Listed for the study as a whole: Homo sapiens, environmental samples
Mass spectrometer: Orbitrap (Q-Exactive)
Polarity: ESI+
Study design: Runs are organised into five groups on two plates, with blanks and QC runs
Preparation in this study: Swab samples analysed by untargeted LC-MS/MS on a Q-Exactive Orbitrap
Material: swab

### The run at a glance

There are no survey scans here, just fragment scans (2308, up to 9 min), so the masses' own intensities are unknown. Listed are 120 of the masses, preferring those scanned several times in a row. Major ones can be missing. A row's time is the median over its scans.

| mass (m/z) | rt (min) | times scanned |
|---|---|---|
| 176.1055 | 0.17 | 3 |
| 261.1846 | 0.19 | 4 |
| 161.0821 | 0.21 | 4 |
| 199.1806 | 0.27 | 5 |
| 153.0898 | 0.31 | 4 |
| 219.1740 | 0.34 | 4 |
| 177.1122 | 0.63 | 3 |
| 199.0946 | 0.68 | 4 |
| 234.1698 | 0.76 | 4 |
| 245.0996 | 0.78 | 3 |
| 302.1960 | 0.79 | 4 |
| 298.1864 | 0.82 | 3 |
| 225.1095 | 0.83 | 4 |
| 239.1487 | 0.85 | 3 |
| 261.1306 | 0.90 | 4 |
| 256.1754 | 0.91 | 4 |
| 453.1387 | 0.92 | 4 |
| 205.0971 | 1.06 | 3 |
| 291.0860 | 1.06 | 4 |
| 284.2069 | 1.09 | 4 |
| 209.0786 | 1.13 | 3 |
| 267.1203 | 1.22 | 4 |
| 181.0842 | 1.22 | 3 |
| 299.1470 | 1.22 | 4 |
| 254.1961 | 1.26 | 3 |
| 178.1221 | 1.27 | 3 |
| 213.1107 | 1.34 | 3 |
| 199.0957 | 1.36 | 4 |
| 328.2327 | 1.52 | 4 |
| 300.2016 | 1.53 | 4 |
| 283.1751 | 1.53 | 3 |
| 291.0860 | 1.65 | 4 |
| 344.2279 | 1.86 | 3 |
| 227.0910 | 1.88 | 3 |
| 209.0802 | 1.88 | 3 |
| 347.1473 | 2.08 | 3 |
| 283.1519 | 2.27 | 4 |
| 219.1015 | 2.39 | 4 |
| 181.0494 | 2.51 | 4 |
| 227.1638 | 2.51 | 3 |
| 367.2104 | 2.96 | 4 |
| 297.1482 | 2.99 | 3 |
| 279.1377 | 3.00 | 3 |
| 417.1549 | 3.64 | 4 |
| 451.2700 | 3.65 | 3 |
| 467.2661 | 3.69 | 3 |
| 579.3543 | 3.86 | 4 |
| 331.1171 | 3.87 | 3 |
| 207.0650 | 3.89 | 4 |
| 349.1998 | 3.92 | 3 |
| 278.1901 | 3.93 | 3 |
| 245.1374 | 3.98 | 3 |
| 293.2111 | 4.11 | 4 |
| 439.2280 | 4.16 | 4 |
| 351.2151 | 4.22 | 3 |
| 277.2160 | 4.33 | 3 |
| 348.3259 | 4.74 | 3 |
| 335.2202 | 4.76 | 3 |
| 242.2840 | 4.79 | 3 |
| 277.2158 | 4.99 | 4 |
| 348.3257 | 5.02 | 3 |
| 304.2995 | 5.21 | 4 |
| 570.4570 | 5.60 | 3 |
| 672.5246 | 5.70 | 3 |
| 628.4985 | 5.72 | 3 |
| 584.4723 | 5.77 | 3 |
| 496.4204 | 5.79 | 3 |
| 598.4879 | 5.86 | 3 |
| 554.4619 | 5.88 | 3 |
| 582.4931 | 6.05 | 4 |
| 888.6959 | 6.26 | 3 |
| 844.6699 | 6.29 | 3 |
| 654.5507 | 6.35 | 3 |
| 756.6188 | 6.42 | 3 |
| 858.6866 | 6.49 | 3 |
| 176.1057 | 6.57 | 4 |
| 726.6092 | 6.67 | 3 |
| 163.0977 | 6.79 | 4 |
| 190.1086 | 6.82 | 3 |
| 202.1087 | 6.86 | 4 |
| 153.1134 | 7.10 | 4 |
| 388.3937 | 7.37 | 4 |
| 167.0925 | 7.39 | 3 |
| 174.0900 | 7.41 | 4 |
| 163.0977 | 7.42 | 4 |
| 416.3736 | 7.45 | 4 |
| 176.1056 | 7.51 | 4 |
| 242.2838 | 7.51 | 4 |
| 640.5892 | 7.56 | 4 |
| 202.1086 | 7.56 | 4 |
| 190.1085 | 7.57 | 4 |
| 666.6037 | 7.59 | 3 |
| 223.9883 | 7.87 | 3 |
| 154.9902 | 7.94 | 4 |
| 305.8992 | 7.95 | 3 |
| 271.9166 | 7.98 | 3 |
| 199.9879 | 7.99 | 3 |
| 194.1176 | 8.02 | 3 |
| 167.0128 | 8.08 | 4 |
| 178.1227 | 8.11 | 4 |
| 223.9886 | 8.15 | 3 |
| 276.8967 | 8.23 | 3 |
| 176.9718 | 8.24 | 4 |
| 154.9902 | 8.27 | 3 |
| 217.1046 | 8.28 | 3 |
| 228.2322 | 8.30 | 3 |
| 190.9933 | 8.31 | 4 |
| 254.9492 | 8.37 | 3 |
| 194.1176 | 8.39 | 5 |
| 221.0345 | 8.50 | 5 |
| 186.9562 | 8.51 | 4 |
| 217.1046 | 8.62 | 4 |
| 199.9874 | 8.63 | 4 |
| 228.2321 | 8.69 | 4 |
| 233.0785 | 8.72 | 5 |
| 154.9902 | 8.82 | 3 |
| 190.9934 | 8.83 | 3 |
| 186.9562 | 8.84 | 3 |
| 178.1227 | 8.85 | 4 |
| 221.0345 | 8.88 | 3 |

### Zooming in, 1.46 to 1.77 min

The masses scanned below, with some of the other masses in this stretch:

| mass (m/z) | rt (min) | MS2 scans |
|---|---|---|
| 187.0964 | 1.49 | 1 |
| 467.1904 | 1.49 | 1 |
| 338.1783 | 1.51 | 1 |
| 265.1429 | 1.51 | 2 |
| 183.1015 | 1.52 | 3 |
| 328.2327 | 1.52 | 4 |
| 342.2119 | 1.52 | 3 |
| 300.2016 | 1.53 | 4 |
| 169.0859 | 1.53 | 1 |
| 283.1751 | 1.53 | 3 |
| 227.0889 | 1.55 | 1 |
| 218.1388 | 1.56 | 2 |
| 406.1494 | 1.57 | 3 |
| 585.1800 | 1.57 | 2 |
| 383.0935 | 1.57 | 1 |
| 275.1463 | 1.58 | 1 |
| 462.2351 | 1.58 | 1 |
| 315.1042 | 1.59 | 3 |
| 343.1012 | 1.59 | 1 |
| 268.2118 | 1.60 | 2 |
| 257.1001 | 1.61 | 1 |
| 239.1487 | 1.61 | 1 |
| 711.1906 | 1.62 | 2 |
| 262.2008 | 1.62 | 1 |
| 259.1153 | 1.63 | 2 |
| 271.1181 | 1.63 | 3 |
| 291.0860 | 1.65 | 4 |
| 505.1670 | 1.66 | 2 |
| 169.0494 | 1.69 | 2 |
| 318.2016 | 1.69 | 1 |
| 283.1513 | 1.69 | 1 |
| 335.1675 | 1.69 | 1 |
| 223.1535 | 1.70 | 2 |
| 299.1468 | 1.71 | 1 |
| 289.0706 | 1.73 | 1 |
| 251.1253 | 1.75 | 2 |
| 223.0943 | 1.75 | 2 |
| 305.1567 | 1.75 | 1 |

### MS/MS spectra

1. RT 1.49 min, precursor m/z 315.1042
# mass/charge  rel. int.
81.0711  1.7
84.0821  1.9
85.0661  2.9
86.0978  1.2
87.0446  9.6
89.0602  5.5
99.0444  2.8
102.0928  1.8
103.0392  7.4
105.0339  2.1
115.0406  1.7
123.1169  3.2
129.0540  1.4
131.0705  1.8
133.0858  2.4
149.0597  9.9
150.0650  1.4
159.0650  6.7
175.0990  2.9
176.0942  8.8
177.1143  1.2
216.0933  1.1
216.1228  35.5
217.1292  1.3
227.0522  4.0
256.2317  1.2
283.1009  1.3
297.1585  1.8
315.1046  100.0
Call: By mass alone: 131.0705 C6H11O3+, 103.0392 C4H7O3+, 99.0444 C5H7O2+, 89.0602 C4H9O2+, 87.0446 C4H7O2+. Possible markers: 89.0602 (polyethylene glycol unit).

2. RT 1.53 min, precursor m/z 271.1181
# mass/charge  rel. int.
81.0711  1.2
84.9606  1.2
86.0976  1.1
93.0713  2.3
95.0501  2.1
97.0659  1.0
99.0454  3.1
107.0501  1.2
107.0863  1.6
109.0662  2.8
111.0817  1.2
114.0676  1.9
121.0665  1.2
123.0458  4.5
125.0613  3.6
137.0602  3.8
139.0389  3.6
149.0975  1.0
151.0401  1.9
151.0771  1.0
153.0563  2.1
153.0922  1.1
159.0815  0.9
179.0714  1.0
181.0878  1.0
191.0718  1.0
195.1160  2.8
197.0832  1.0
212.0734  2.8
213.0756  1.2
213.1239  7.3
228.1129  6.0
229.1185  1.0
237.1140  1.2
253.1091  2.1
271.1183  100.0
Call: Neutral losses: H2O to 253.1091, HNCO to 228.1129, C6H10O4 to 125.0613, C6H10O5 to 109.0662. By mass alone: 137.0602 C8H9O2+, 107.0863 C8H11+.

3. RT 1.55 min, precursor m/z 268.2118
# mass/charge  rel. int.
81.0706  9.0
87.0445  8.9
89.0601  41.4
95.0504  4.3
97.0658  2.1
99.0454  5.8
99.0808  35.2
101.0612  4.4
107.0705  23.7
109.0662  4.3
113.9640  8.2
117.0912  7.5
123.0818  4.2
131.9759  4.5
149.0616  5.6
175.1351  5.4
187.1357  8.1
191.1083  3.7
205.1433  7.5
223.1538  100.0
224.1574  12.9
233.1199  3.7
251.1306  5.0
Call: Ion C12H30NO5+, likely [M+NH4]+ of C12H26O5; structure open. Confidence 0.83.
Annotated peaks:
- 81.0706: C6H9+
- 87.0445: C4H7O2+
- 89.0601: C4H9O2+
- 99.0808: C6H11O+
- 107.0705: C4H11O3+
- 117.0912: C6H13O2+
- 205.1433: C10H21O4+
- 223.1538: C10H23O5+

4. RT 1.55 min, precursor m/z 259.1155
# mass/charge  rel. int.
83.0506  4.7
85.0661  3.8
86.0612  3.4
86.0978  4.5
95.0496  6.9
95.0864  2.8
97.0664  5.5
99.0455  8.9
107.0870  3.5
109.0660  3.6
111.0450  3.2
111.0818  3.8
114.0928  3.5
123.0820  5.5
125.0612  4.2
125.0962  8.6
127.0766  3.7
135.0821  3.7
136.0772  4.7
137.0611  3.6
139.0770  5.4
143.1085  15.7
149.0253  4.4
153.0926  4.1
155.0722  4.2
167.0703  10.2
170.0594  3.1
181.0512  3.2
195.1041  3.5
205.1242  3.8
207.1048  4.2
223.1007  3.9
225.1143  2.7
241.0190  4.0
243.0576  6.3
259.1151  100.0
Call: By mass alone: 95.0864 C7H11+, 95.0496 C6H7O+.

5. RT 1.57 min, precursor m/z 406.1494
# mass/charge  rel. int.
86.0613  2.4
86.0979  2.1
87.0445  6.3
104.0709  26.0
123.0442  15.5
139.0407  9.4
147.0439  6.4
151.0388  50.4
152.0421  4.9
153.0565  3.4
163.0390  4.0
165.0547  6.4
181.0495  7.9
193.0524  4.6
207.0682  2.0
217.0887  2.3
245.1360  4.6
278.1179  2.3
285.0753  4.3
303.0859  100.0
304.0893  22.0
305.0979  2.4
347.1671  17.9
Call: Ion C20H24NO8+, likely [M+H]+ of C20H23NO8; structure open. Confidence 0.95.
Annotated peaks:
- 87.0445: C4H7O2+
- 104.0709: C4H10NO2+
- 123.0442: C7H7O2+
- 147.0439: C9H7O2+
- 151.0388: C8H7O3+
- 163.0390: C9H7O3+
- 165.0547: C9H9O3+
- 181.0495: C9H9O4+
- 285.0753: C16H13O5+
- 303.0859: C16H15O6+
Possible structures for C20H23NO8 [M+H]+ (probability):
- O=C(O)CCCNCc1c(O)cc(O)c2c1OC(c1ccc(O)c(O)c1)C(O)C2 (in silico) 0.20
- something else 0.80

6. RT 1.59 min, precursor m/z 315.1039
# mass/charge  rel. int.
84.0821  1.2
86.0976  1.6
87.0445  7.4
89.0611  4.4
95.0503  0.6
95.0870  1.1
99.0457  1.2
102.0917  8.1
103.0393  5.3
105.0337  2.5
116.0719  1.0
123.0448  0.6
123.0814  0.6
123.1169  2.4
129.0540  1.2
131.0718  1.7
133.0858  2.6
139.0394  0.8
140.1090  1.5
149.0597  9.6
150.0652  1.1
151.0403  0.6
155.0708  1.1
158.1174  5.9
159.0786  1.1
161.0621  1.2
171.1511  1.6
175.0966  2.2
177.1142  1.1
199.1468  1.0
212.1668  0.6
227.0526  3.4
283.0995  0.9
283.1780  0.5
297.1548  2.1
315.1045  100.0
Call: By mass alone: 155.0708 C8H11O3+, 139.0394 C7H7O3+, 123.0448 C7H7O2+, 103.0393 C4H7O3+, 102.0917 C5H12NO+, 87.0445 C4H7O2+.

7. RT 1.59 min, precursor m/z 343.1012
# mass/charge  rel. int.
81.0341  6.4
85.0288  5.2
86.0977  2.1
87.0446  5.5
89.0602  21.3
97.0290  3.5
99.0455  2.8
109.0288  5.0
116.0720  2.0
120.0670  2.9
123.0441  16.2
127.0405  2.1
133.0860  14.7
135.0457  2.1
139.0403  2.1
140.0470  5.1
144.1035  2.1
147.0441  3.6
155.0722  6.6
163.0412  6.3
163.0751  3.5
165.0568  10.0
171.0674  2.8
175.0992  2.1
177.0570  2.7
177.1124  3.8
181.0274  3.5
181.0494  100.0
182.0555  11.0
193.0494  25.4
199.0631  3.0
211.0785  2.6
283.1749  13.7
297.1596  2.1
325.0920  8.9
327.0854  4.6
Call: Ion formula C15H19O9+; adduct and structure open. Confidence 0.99.
Annotated peaks:
- 81.0341: C5H5O+
- 85.0288: C4H5O2+
- 87.0446: C4H7O2+
- 89.0602: C4H9O2+
- 109.0288: C6H5O2+
- 123.0441: C7H7O2+
- 181.0494: C9H9O4+
- 193.0494: C10H9O4+
- 325.0920: C15H17O8+

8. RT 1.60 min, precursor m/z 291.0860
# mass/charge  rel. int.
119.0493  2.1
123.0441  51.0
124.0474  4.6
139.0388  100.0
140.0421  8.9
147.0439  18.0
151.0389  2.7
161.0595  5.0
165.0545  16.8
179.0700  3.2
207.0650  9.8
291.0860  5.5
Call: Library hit: epicatechin; C15H14O6; [M+H]+; Oc1cc(O)c2c(c1)OC(c1ccc(O)c(O)c1)C(O)C2. The spectrum does not separate it from 3`,4,4`,5,7-Pentahydroxyflavan (Oc1cc(O)c2c(c1)OC(c1ccc(O)c(O)c1)CC2O).
Annotated peaks:
- 119.0493: C8H7O+
- 123.0441: C7H7O2+
- 139.0388: C7H7O3+
- 147.0439: C9H7O2+
- 151.0389: C8H7O3+
- 161.0595: C10H9O2+
- 165.0545: C9H9O3+
- 179.0700: C10H11O3+
- 207.0650: C11H11O4+
- 291.0860: precursor

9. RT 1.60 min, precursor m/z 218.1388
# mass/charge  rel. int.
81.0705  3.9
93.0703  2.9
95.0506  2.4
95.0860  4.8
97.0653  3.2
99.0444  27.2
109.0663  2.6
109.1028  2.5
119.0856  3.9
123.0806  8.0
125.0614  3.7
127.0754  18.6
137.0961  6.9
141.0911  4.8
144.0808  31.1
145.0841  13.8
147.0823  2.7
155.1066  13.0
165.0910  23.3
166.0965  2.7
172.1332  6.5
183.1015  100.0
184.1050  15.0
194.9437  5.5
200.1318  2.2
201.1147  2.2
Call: Ion formula C10H20NO4+; adduct and structure open. Confidence 1.00.
Annotated peaks:
- 95.0860: C7H11+
- 99.0444: C5H7O2+
- 123.0806: C8H11O+
- 127.0754: C7H11O2+
- 137.0961: C9H13O+
- 141.0911: C8H13O2+
- 155.1066: C9H15O2+
- 165.0910: C10H13O2+
- 172.1332: C9H18NO2+
- 183.1015: C10H15O3+

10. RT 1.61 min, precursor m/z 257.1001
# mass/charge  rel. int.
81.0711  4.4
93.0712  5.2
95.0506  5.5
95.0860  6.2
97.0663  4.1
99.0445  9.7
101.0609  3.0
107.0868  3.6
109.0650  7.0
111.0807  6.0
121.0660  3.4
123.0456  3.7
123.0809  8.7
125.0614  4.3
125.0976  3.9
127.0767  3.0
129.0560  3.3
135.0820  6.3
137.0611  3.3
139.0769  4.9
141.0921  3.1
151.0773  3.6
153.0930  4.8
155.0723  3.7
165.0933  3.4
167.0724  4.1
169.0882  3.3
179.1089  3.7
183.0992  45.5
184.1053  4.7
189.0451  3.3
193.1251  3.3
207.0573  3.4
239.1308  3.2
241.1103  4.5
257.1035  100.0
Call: Neutral losses: C2H2O3 to 183.0992. By mass alone: 111.0807 C7H11O+, 99.0445 C5H7O2+, 95.0860 C7H11+.

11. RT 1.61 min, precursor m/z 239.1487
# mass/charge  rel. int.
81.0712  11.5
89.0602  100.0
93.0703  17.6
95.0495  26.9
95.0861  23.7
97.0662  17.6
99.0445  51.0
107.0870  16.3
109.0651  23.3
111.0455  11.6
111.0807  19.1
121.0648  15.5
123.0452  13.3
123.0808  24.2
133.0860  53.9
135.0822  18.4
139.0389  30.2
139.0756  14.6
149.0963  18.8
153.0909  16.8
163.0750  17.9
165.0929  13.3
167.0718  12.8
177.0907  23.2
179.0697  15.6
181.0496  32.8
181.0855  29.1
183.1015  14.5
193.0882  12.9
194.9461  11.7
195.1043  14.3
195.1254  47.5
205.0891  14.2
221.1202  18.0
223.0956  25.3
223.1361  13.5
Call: [M+H]+ of C10H22O6; a weak lead is pentaethylene glycol, OCCOCCOCCOCCOCCO or something close to it.

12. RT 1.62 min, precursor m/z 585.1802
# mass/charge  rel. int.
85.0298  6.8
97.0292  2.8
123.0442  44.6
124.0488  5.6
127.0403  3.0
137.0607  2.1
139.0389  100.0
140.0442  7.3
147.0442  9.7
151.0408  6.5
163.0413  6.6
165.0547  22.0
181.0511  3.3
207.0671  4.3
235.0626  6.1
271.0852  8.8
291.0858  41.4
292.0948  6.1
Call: Ion formula C26H33O15+; adduct and structure open. Confidence 1.00.
Annotated peaks:
- 123.0442: C7H7O2+
- 139.0389: C7H7O3+
- 147.0442: C9H7O2+
- 165.0547: C9H9O3+
- 291.0858: C15H15O6+

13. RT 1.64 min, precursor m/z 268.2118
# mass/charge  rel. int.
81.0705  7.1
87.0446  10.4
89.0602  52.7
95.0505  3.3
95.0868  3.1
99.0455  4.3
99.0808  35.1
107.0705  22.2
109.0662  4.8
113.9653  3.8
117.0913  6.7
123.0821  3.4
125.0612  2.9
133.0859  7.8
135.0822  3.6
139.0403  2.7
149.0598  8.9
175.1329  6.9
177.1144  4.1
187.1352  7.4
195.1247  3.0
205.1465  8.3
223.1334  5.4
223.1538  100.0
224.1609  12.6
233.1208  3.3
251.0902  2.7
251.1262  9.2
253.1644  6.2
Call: Ion C12H30NO5+, likely [M+NH4]+ of C12H26O5; structure open. Confidence 0.83.
Annotated peaks:
- 81.0705: C6H9+
- 87.0446: C4H7O2+
- 89.0602: C4H9O2+
- 99.0808: C6H11O+
- 107.0705: C4H11O3+
- 117.0913: C6H13O2+
- 175.1329: C9H19O3+
- 223.1538: C10H23O5+

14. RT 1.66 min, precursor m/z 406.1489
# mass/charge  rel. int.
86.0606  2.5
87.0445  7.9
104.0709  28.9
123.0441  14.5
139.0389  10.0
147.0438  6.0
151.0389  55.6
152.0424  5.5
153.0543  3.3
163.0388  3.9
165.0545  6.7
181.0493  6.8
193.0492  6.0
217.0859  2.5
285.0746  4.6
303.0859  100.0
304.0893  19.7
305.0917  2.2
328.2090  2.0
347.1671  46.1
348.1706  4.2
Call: Ion C20H24NO8+, likely [M+H]+ of C20H23NO8; structure open. Confidence 0.75.
Annotated peaks:
- 87.0445: C4H7O2+
- 104.0709: C4H10NO2+
- 123.0441: C7H7O2+
- 139.0389: C7H7O3+
- 147.0438: C9H7O2+
- 151.0389: C8H7O3+
- 165.0545: C9H9O3+
- 181.0493: C9H9O4+
- 193.0492: C10H9O4+
- 303.0859: C16H15O6+
Possible structures for C20H23NO8 [M+H]+ (probability):
- O=C(O)CCCNCc1c(O)cc(O)c2c1OC(c1ccc(O)c(O)c1)C(O)C2 (in silico) 0.14
- something else 0.86

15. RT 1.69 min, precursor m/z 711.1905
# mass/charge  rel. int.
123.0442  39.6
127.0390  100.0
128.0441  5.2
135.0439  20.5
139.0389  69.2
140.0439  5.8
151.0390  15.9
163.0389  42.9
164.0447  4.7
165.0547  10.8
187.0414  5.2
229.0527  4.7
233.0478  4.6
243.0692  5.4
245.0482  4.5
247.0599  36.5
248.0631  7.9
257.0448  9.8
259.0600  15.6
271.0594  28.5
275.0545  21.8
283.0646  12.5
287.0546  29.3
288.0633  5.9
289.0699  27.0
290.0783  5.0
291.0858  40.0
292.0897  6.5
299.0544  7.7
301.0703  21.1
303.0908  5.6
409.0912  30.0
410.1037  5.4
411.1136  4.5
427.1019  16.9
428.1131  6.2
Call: Ion C35H35O16+, likely [M+H]+ of C35H34O16; structure open. Confidence 0.98.
Annotated peaks:
- 123.0442: C7H7O2+
- 127.0390: C6H7O3+
- 135.0439: C8H7O2+
- 139.0389: C7H7O3+
- 151.0390: C8H7O3+
- 163.0389: C9H7O3+
- 165.0547: C9H9O3+
- 247.0599: C13H11O5+
- 257.0448: C14H9O5+
- 259.0600: C14H11O5+
- 271.0594: C15H11O5+
- 275.0545: C14H11O6+
- 287.0546: C15H11O6+
- 289.0699: C15H13O6+
- 291.0858: C15H15O6+
- 299.0544: C16H11O6+
- 301.0703: C16H13O6+
- 409.0912: C22H17O8+
- 411.1136: C15H23O13+
- 427.1019: C22H19O9+
Possible structures for C35H34O16 [M+H]+ (probability):
- Oc1cc(O)c2c(c1)OC(c1ccc(O)c(O)c1)C(OC1OCC(O)C(O)C1O)C2c1c(O)cc(O)c2c1OC(c1ccc(O)c(O)c1)C(O)C2 (in silico) 0.16
- Oc1cc(O)c2c(c1)OC(c1ccc(O)c(O)c1)C(O)C2c1c(OC2OCC(O)C(O)C2O)cc(O)c2c1OC(c1ccc(O)c(O)c1)C(O)C2 0.06
- something else 0.78

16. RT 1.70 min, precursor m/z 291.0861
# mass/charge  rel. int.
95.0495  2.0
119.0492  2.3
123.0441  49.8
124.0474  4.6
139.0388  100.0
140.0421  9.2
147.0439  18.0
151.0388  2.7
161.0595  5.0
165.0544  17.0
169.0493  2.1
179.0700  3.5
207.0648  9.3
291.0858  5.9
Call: Putatively epicatechin (C15H14O6, [M+H]+): Oc1cc(O)c2c(c1)OC(c1ccc(O)c(O)c1)C(O)C2 Could also be 3`,4,4`,5,7-Pentahydroxyflavan (Oc1cc(O)c2c(c1)OC(c1ccc(O)c(O)c1)CC2O).
Annotated peaks:
- 95.0495: C6H7O+
- 119.0492: C8H7O+
- 123.0441: C7H7O2+
- 139.0388: C7H7O3+
- 147.0439: C9H7O2+
- 151.0388: C8H7O3+
- 161.0595: C10H9O2+
- 165.0544: C9H9O3+
- 169.0493: C8H9O4+
- 179.0700: C10H11O3+
- 207.0648: C11H11O4+
- 291.0858: precursor

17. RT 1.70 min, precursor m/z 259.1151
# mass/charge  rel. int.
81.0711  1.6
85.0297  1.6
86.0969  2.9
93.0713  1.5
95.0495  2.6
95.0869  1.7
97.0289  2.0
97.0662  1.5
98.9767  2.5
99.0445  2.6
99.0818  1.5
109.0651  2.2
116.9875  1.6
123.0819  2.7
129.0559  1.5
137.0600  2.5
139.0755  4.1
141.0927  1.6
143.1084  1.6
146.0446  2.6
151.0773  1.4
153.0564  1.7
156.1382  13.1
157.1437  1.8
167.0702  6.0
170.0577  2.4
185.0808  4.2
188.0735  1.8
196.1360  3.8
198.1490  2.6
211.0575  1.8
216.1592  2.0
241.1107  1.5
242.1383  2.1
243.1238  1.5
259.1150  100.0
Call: By mass alone: 109.0651 C7H9O+, 95.0495 C6H7O+, 86.0969 C5H12N+. Possible markers: 86.0969 (leucine or isoleucine immonium).

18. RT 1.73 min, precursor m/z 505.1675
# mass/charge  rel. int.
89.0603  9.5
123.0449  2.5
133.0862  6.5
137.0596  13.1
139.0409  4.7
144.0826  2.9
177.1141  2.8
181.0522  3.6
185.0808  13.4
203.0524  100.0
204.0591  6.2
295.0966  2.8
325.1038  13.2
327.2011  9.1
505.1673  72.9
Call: Formula C23H30O11, ion [M+Na]+. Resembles Hovetrichoside A (COc1cc(C(CO)C(OC2OC(CO)C(O)C(O)C2O)c2ccc(O)c(OC)c2)ccc1O) but not peak for peak; possibly an isomer.
Annotated peaks:
- 137.0596: C8H9O2+
- 203.0524: C6H12NaO6+
- 325.1038: C17H18NaO5+
- 505.1673: precursor

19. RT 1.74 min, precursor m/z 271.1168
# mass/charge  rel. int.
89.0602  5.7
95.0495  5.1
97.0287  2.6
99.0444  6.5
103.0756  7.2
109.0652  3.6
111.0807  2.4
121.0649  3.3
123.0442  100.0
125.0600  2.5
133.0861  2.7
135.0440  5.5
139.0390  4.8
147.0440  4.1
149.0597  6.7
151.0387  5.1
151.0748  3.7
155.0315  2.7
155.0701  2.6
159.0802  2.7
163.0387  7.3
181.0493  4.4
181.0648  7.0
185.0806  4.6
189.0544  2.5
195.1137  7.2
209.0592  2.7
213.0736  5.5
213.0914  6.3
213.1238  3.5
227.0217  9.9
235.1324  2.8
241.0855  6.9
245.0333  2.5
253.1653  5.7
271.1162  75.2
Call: By mass alone: 123.0442 C7H7O2+, 103.0756 C5H11O2+, 99.0444 C5H7O2+, 95.0495 C6H7O+, 89.0602 C4H9O2+. Formula candidates: C13H19O6+ 0.32.

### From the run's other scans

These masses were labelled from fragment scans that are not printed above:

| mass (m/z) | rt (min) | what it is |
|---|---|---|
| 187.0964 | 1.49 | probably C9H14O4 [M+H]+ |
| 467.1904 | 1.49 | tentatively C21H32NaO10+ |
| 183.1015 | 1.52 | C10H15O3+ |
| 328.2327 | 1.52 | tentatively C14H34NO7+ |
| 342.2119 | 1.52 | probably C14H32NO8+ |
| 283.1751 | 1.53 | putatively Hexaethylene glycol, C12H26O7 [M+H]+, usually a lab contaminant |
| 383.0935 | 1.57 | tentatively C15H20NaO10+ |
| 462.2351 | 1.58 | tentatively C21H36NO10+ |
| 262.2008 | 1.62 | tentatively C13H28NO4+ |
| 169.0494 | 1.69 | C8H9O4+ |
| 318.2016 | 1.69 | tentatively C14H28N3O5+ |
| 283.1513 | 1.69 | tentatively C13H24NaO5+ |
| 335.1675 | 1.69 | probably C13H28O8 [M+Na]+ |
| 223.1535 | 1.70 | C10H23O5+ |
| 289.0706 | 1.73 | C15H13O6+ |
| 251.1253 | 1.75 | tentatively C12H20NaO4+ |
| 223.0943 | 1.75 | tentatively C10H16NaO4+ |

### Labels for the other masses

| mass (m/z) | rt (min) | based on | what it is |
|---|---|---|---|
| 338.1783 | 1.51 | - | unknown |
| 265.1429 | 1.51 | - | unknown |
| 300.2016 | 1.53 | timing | probably [M+NH4]+ of the molecule that gives 283.1751 (putatively Hexaethylene glycol), usually a lab contaminant |
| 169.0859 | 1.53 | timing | probably [M+H-H2O]+ of the molecule that gives 187.0964 (C9H14O4) |
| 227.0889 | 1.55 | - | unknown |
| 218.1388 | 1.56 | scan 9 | C10H20NO4+ |
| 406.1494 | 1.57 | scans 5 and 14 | probably C20H23NO8 [M+H]+ |
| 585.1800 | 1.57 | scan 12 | C26H33O15+ |
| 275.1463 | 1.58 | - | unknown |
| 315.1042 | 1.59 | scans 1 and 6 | unknown |
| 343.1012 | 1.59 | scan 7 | C15H19O9+ |
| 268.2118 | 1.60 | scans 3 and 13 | probably C12H26O5 [M+NH4]+ |
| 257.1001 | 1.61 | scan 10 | unknown |
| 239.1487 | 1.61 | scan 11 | tentatively pentaethylene glycol or an isomer, C10H22O6 [M+H]+, usually a lab contaminant |
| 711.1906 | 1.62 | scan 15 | probably C35H34O16 [M+H]+ |
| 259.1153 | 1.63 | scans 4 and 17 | unknown |
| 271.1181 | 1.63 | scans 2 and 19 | unknown |
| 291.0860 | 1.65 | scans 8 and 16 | putatively epicatechin or an isomer, C15H14O6 [M+H]+ |
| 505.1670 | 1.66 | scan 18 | tentatively Hovetrichoside A or an isomer, C23H30O11 [M+Na]+ |
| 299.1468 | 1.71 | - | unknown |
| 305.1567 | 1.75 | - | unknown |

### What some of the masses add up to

- At 1.49 min, 2 masses probably come from one molecule, C9H14O4: 187.0964 [M+H]+ and 169.0859 [M+H-H2O]+.
- At 1.53 min, 2 masses probably come from one molecule, putatively Hexaethylene glycol (C12H26O7), usually a lab contaminant: 283.1751 [M+H]+ and 300.2016 [M+NH4]+.